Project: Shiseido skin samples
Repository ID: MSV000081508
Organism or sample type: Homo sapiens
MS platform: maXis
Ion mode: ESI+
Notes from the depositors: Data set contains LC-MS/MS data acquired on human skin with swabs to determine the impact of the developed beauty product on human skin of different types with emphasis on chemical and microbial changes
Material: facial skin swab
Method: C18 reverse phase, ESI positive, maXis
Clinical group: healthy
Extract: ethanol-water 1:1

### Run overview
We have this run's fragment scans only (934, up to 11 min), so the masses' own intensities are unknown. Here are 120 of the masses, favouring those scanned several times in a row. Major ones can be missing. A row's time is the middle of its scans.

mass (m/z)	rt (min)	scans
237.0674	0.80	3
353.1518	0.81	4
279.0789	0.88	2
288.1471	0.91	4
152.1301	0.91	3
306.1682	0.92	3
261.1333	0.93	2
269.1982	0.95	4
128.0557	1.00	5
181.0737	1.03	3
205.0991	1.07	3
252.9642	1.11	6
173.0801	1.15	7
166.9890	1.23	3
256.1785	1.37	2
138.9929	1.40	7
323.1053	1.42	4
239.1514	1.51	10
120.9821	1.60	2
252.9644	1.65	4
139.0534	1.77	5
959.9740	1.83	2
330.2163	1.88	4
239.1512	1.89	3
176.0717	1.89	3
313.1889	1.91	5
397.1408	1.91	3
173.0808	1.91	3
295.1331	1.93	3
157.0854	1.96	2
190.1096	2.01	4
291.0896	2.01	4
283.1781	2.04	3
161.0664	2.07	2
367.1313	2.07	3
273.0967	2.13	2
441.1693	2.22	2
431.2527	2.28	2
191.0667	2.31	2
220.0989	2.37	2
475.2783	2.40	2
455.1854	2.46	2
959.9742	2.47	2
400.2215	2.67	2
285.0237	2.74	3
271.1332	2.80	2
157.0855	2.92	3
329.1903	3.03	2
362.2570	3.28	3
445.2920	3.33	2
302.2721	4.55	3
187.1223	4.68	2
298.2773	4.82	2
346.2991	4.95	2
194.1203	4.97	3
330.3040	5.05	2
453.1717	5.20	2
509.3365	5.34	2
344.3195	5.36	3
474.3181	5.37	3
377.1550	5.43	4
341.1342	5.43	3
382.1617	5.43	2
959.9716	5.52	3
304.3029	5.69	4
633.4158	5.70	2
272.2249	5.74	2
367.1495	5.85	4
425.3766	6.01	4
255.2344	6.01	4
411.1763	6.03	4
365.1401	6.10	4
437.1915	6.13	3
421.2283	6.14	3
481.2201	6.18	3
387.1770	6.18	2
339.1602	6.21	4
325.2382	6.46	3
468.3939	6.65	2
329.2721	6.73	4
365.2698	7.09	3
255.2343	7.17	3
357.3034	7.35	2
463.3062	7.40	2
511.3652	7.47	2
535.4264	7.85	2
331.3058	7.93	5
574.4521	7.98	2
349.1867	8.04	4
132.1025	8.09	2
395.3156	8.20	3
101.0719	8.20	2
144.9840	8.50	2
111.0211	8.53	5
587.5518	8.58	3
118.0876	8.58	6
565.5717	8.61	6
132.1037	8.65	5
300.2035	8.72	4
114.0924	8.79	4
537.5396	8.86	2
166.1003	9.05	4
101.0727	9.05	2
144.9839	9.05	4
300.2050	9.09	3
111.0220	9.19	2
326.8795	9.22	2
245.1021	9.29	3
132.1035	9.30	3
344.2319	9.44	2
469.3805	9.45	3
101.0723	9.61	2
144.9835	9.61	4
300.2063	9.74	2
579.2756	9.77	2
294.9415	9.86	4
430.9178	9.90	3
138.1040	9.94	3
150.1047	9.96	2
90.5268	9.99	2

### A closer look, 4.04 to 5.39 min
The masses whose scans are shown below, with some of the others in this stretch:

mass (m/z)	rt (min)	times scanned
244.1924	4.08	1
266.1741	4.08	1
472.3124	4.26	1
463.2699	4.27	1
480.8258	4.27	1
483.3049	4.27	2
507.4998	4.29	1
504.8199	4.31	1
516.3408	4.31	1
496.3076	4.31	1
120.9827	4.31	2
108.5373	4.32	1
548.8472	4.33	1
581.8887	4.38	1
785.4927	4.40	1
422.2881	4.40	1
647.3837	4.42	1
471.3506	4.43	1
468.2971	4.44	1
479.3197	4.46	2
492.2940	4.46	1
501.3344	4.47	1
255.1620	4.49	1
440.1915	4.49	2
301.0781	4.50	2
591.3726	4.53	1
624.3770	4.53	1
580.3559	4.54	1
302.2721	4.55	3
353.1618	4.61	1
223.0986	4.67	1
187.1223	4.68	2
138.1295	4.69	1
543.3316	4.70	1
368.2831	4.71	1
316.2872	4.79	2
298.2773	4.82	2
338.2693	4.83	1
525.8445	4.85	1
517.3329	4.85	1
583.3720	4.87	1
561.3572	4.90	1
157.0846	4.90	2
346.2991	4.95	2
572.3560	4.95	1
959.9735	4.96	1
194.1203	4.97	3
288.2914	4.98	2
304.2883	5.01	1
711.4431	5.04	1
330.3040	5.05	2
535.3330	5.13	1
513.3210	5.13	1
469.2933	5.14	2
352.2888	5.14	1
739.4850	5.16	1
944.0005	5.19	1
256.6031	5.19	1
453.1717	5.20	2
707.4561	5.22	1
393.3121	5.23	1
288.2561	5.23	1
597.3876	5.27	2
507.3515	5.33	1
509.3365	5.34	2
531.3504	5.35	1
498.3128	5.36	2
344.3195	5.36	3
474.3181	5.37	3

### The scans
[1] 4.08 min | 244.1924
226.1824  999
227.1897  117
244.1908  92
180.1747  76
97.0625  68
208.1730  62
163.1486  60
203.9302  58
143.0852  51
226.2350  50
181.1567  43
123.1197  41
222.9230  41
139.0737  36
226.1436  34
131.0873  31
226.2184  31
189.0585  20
Mass differences fit H2O to 226.1824. Likely formula C13H25NO3 ([M+H]+, ion C13H26NO3+). This scan alone may not settle the call. Confidence 0.93.

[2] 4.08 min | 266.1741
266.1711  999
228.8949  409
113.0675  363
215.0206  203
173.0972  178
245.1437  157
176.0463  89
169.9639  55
Elutes with scan 1, and the two masses fit one molecule, C13H25NO3, as [M+H]+ there and [M+Na]+ here. That would make the ion C13H25NNaO3+.

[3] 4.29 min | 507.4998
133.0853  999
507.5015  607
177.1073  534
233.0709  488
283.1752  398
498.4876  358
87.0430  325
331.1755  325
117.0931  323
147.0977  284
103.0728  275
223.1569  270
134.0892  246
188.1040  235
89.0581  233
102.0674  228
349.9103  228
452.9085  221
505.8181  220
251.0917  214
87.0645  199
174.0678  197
By mass alone: 89.0581 C4H9O2+, 87.0430 C4H7O2+. Often a marker: 89.0581 (polyethylene glycol unit); isomers are possible. Formula: undetermined. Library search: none.

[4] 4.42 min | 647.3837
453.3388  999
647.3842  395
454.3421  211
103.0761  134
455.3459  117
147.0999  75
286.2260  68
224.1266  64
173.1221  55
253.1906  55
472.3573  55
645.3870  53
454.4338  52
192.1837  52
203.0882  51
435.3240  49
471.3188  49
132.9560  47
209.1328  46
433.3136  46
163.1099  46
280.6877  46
[M+H]+ of C36H54O10; probably CC1(C(=O)O)CCC2(C)CCC3(C)C(=CC(=O)C4C5(C)CCC(OC6OC(C(=O)O)C(O)C(O)C6O)C(C)(C)C5CCC43C)C2C1 or a near isomer. This scan alone may not settle the call. Confidence 0.70.

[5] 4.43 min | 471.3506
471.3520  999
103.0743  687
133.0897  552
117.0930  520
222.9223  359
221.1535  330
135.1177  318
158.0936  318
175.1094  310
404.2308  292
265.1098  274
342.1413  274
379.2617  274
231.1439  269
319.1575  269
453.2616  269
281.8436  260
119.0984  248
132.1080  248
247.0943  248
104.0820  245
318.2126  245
Best ion formula, uncertain: C30H47O4+. This scan alone may not settle the call.

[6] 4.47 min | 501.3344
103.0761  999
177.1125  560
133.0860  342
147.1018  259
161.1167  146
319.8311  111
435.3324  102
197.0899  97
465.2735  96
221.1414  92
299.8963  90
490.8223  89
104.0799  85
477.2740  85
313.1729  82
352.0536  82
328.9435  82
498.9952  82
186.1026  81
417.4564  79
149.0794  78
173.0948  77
Formula candidates: C26H49N2O5S+ 0.15. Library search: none.

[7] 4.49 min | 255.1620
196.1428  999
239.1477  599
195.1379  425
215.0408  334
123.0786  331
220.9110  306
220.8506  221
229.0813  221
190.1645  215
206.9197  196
Best ion formula, uncertain: C14H23O4+. This scan alone may not settle the call. Much of the strong signal is not assigned to this ion.

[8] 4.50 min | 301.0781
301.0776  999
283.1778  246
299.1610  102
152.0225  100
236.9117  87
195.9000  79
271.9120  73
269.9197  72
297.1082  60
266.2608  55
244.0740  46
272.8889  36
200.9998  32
Best ion formula, uncertain: C18H15NaOP+. This ion alone may not settle the call.

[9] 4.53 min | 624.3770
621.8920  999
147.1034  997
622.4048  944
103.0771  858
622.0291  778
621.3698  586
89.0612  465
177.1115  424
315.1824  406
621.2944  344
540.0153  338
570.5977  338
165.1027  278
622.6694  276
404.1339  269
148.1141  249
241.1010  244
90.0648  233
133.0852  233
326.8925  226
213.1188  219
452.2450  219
By mass alone: 103.0771 C5H11O2+, 89.0612 C4H9O2+. Often a marker: 89.0612 (polyethylene glycol unit); isomers are possible. Formula: undetermined. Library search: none.

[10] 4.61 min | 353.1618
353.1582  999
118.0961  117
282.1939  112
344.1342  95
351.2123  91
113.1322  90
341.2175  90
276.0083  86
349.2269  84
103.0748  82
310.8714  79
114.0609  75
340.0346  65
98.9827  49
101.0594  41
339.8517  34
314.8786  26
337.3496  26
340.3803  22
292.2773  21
By mass alone: 118.0961 C4H12N3O+, 113.1322 C8H17+. Formula: undetermined. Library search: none.

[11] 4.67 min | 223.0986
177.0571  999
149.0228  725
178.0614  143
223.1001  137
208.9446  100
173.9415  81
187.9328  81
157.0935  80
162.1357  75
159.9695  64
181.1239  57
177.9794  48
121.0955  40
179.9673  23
Mass differences fit C2H6O to 177.0571. Ion formula C12H15O4+; adduct and structure open. This scan alone may not settle the call.

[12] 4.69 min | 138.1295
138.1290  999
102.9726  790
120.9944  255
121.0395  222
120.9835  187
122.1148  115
Best ion formula, uncertain: C9H16N+. This scan alone may not settle the call. Much of the strong signal is not assigned to this ion.

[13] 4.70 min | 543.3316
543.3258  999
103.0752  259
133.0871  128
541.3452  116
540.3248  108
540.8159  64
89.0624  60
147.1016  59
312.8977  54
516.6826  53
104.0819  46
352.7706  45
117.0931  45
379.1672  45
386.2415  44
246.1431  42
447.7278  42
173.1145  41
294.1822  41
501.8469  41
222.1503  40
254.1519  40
By mass alone: 104.0819 C3H10N3O+. Formula: undetermined. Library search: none.

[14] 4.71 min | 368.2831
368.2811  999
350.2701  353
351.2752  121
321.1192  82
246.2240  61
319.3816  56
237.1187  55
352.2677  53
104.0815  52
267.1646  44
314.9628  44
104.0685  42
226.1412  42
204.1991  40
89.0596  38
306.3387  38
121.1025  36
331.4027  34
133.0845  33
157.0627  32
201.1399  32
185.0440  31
Mass differences fit H2O to 350.2701. Best ion formula, uncertain: C21H38NO4+. This scan alone may not settle the call. Confidence 0.75.

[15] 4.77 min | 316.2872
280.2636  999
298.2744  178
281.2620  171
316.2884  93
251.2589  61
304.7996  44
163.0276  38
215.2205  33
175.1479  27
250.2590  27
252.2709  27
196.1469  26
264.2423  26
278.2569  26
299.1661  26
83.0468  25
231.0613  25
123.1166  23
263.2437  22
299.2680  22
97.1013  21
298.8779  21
Ion formula C18H38NO3+; adduct and structure open. Confidence 1.00.

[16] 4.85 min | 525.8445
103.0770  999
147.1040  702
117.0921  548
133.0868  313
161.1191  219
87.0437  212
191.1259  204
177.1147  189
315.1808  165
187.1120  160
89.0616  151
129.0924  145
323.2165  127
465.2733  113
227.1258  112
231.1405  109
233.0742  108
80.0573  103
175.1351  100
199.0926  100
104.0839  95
By mass alone: 103.0770 C5H11O2+, 89.0616 C4H9O2+, 87.0437 C4H7O2+. Often a marker: 89.0616 (polyethylene glycol unit); isomers are possible. Formula: undetermined. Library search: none.

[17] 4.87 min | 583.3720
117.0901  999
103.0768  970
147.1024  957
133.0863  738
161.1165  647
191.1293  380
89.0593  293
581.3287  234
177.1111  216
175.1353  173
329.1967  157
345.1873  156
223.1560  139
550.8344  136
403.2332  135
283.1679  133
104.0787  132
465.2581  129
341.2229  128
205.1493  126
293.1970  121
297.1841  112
By mass alone: 89.0593 C4H9O2+. Often a marker: 89.0593 (polyethylene glycol unit); isomers are possible. Formula: undetermined. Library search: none.

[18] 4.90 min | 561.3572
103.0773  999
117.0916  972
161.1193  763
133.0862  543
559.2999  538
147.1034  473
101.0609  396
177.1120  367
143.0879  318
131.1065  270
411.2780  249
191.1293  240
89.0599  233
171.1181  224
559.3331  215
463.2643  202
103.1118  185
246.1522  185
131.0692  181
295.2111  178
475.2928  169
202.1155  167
By mass alone: 103.1118 C6H15O+, 103.0773 C5H11O2+, 89.0599 C4H9O2+. Often a marker: 89.0599 (polyethylene glycol unit); isomers are possible. Formula: undetermined. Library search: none.

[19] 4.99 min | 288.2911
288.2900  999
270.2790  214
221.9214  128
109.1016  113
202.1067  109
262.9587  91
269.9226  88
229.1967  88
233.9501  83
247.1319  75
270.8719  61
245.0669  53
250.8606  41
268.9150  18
Mass differences fit H2O to 270.2790. Peaks explained: 270.2790 C17H36NO+, 109.1016 C8H13+. Best ion formula, uncertain: C17H38NO2+.

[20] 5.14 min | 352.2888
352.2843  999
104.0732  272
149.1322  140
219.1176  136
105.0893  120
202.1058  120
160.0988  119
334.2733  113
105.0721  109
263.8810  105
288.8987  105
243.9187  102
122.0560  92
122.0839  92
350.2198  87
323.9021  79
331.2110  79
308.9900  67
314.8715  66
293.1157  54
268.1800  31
Best ion formula, uncertain: C21H38NO3+. This scan alone may not settle the call.

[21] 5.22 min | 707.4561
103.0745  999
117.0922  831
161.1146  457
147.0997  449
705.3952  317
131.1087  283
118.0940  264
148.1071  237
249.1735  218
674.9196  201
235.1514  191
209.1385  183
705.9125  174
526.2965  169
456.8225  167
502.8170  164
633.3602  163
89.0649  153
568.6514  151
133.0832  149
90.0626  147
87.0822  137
By mass alone: 131.1087 C7H15O2+, 87.0822 C5H11O+. Formula: undetermined. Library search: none.

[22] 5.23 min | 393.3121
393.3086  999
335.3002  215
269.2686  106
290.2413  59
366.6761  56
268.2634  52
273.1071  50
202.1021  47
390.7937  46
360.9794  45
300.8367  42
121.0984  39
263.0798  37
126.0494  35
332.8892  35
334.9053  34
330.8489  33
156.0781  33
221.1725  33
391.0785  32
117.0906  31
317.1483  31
Best ion formula, uncertain: C21H42N2NaO3+. This scan alone may not settle the call.

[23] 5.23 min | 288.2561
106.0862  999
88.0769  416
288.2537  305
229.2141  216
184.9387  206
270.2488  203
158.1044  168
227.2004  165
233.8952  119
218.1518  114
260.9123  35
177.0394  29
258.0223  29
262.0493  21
Tentatively Lauryl diethanolamide, CCCCCCCCCCCC(=O)N(CCO)CCO or a related isomer (C16H33NO3, [M+H]+). This scan alone may not settle the call. Confidence 0.56.
Structure candidates for C16H33NO3 [M+H]+, most likely first: Lauryl diethanolamide, CCCCCCCCCCCC(=O)N(CCO)CCO, p=31%; none of these, p=69%

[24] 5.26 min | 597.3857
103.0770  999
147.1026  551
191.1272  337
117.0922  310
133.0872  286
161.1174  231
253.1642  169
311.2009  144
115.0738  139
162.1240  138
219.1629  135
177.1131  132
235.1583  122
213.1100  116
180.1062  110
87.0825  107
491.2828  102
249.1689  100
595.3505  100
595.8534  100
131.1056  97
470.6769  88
Formula: undetermined. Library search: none.

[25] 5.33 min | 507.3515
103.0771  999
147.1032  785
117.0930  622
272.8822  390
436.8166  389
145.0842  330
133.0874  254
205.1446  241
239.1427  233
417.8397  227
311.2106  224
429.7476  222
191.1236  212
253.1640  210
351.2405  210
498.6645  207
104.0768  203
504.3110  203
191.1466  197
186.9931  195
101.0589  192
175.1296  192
By mass alone: 117.0930 C6H13O2+, 103.0771 C5H11O2+. Formula: undetermined. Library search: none.

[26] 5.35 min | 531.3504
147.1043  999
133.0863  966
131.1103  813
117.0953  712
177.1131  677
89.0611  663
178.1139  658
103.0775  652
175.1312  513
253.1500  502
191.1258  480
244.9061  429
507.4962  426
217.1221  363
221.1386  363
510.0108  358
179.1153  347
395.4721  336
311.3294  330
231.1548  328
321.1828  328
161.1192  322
By mass alone: 89.0611 C4H9O2+. Often a marker: 89.0611 (polyethylene glycol unit); isomers are possible. Formula: undetermined. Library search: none.

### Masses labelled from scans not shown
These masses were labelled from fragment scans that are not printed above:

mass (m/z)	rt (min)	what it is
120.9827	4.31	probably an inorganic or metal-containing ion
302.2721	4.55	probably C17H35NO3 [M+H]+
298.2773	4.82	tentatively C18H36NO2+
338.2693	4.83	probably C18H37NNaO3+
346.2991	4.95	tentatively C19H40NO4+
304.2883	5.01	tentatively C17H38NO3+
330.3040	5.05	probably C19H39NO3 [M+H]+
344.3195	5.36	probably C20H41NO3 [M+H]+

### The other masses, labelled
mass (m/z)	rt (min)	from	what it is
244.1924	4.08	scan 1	probably C13H25NO3 [M+H]+
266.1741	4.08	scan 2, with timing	probably [M+Na]+ of the molecule that gives 244.1924 (C13H25NO3)
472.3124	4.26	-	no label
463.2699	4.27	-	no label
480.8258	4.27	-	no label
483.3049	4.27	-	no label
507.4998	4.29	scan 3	no label
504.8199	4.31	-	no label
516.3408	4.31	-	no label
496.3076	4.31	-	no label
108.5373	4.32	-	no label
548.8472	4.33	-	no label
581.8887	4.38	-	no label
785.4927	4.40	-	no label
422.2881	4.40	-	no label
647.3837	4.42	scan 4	likely CC1(C(=O)O)CCC2(C)CCC3(C)C(=CC(=O)C4C5(C)CCC(OC6OC(C(=O)O)C(O)C(O)C6O)C(C)(C)C5CCC43C)C2C1 or an isomer, C36H54O10 [M+H]+
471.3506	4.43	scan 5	tentatively C30H47O4+
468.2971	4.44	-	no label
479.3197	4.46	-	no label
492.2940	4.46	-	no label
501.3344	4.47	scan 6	no label
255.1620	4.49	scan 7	tentatively C14H23O4+ (the spectrum may be mixed)
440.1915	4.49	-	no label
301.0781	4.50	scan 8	tentatively C18H15NaOP+
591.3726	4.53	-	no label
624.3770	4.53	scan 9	no label
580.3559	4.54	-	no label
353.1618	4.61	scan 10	no label
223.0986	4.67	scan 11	probably C12H15O4+
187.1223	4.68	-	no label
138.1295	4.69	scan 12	tentatively C9H16N+ (the spectrum may be mixed)
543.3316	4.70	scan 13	no label
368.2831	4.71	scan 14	tentatively C21H38NO4+
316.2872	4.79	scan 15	C18H38NO3+
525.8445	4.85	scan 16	no label
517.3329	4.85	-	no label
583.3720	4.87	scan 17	no label
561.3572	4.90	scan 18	no label
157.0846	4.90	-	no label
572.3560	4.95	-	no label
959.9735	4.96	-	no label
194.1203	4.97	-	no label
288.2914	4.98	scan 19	tentatively C17H38NO2+
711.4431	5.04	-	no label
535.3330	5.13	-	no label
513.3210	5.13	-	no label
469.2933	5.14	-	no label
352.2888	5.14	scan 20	tentatively C21H38NO3+
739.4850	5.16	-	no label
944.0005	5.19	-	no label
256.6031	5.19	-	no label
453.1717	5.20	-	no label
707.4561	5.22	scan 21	no label
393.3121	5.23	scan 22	tentatively C21H42N2NaO3+
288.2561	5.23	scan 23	tentatively Lauryl diethanolamide or an isomer, C16H33NO3 [M+H]+, usually a lab contaminant
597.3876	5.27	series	likely an ethoxylated polymer, in a series 44.026 Da apart in neutral mass
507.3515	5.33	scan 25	no label
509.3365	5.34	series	likely an ethoxylated polymer, in a series 44.026 Da apart in neutral mass
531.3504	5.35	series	likely an ethoxylated polymer, in a series 44.026 Da apart in neutral mass
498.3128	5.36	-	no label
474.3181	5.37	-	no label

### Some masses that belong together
- At 4.08 min, 2 masses probably come from one molecule, C13H25NO3: 244.1924 [M+H]+ and 266.1741 [M+Na]+.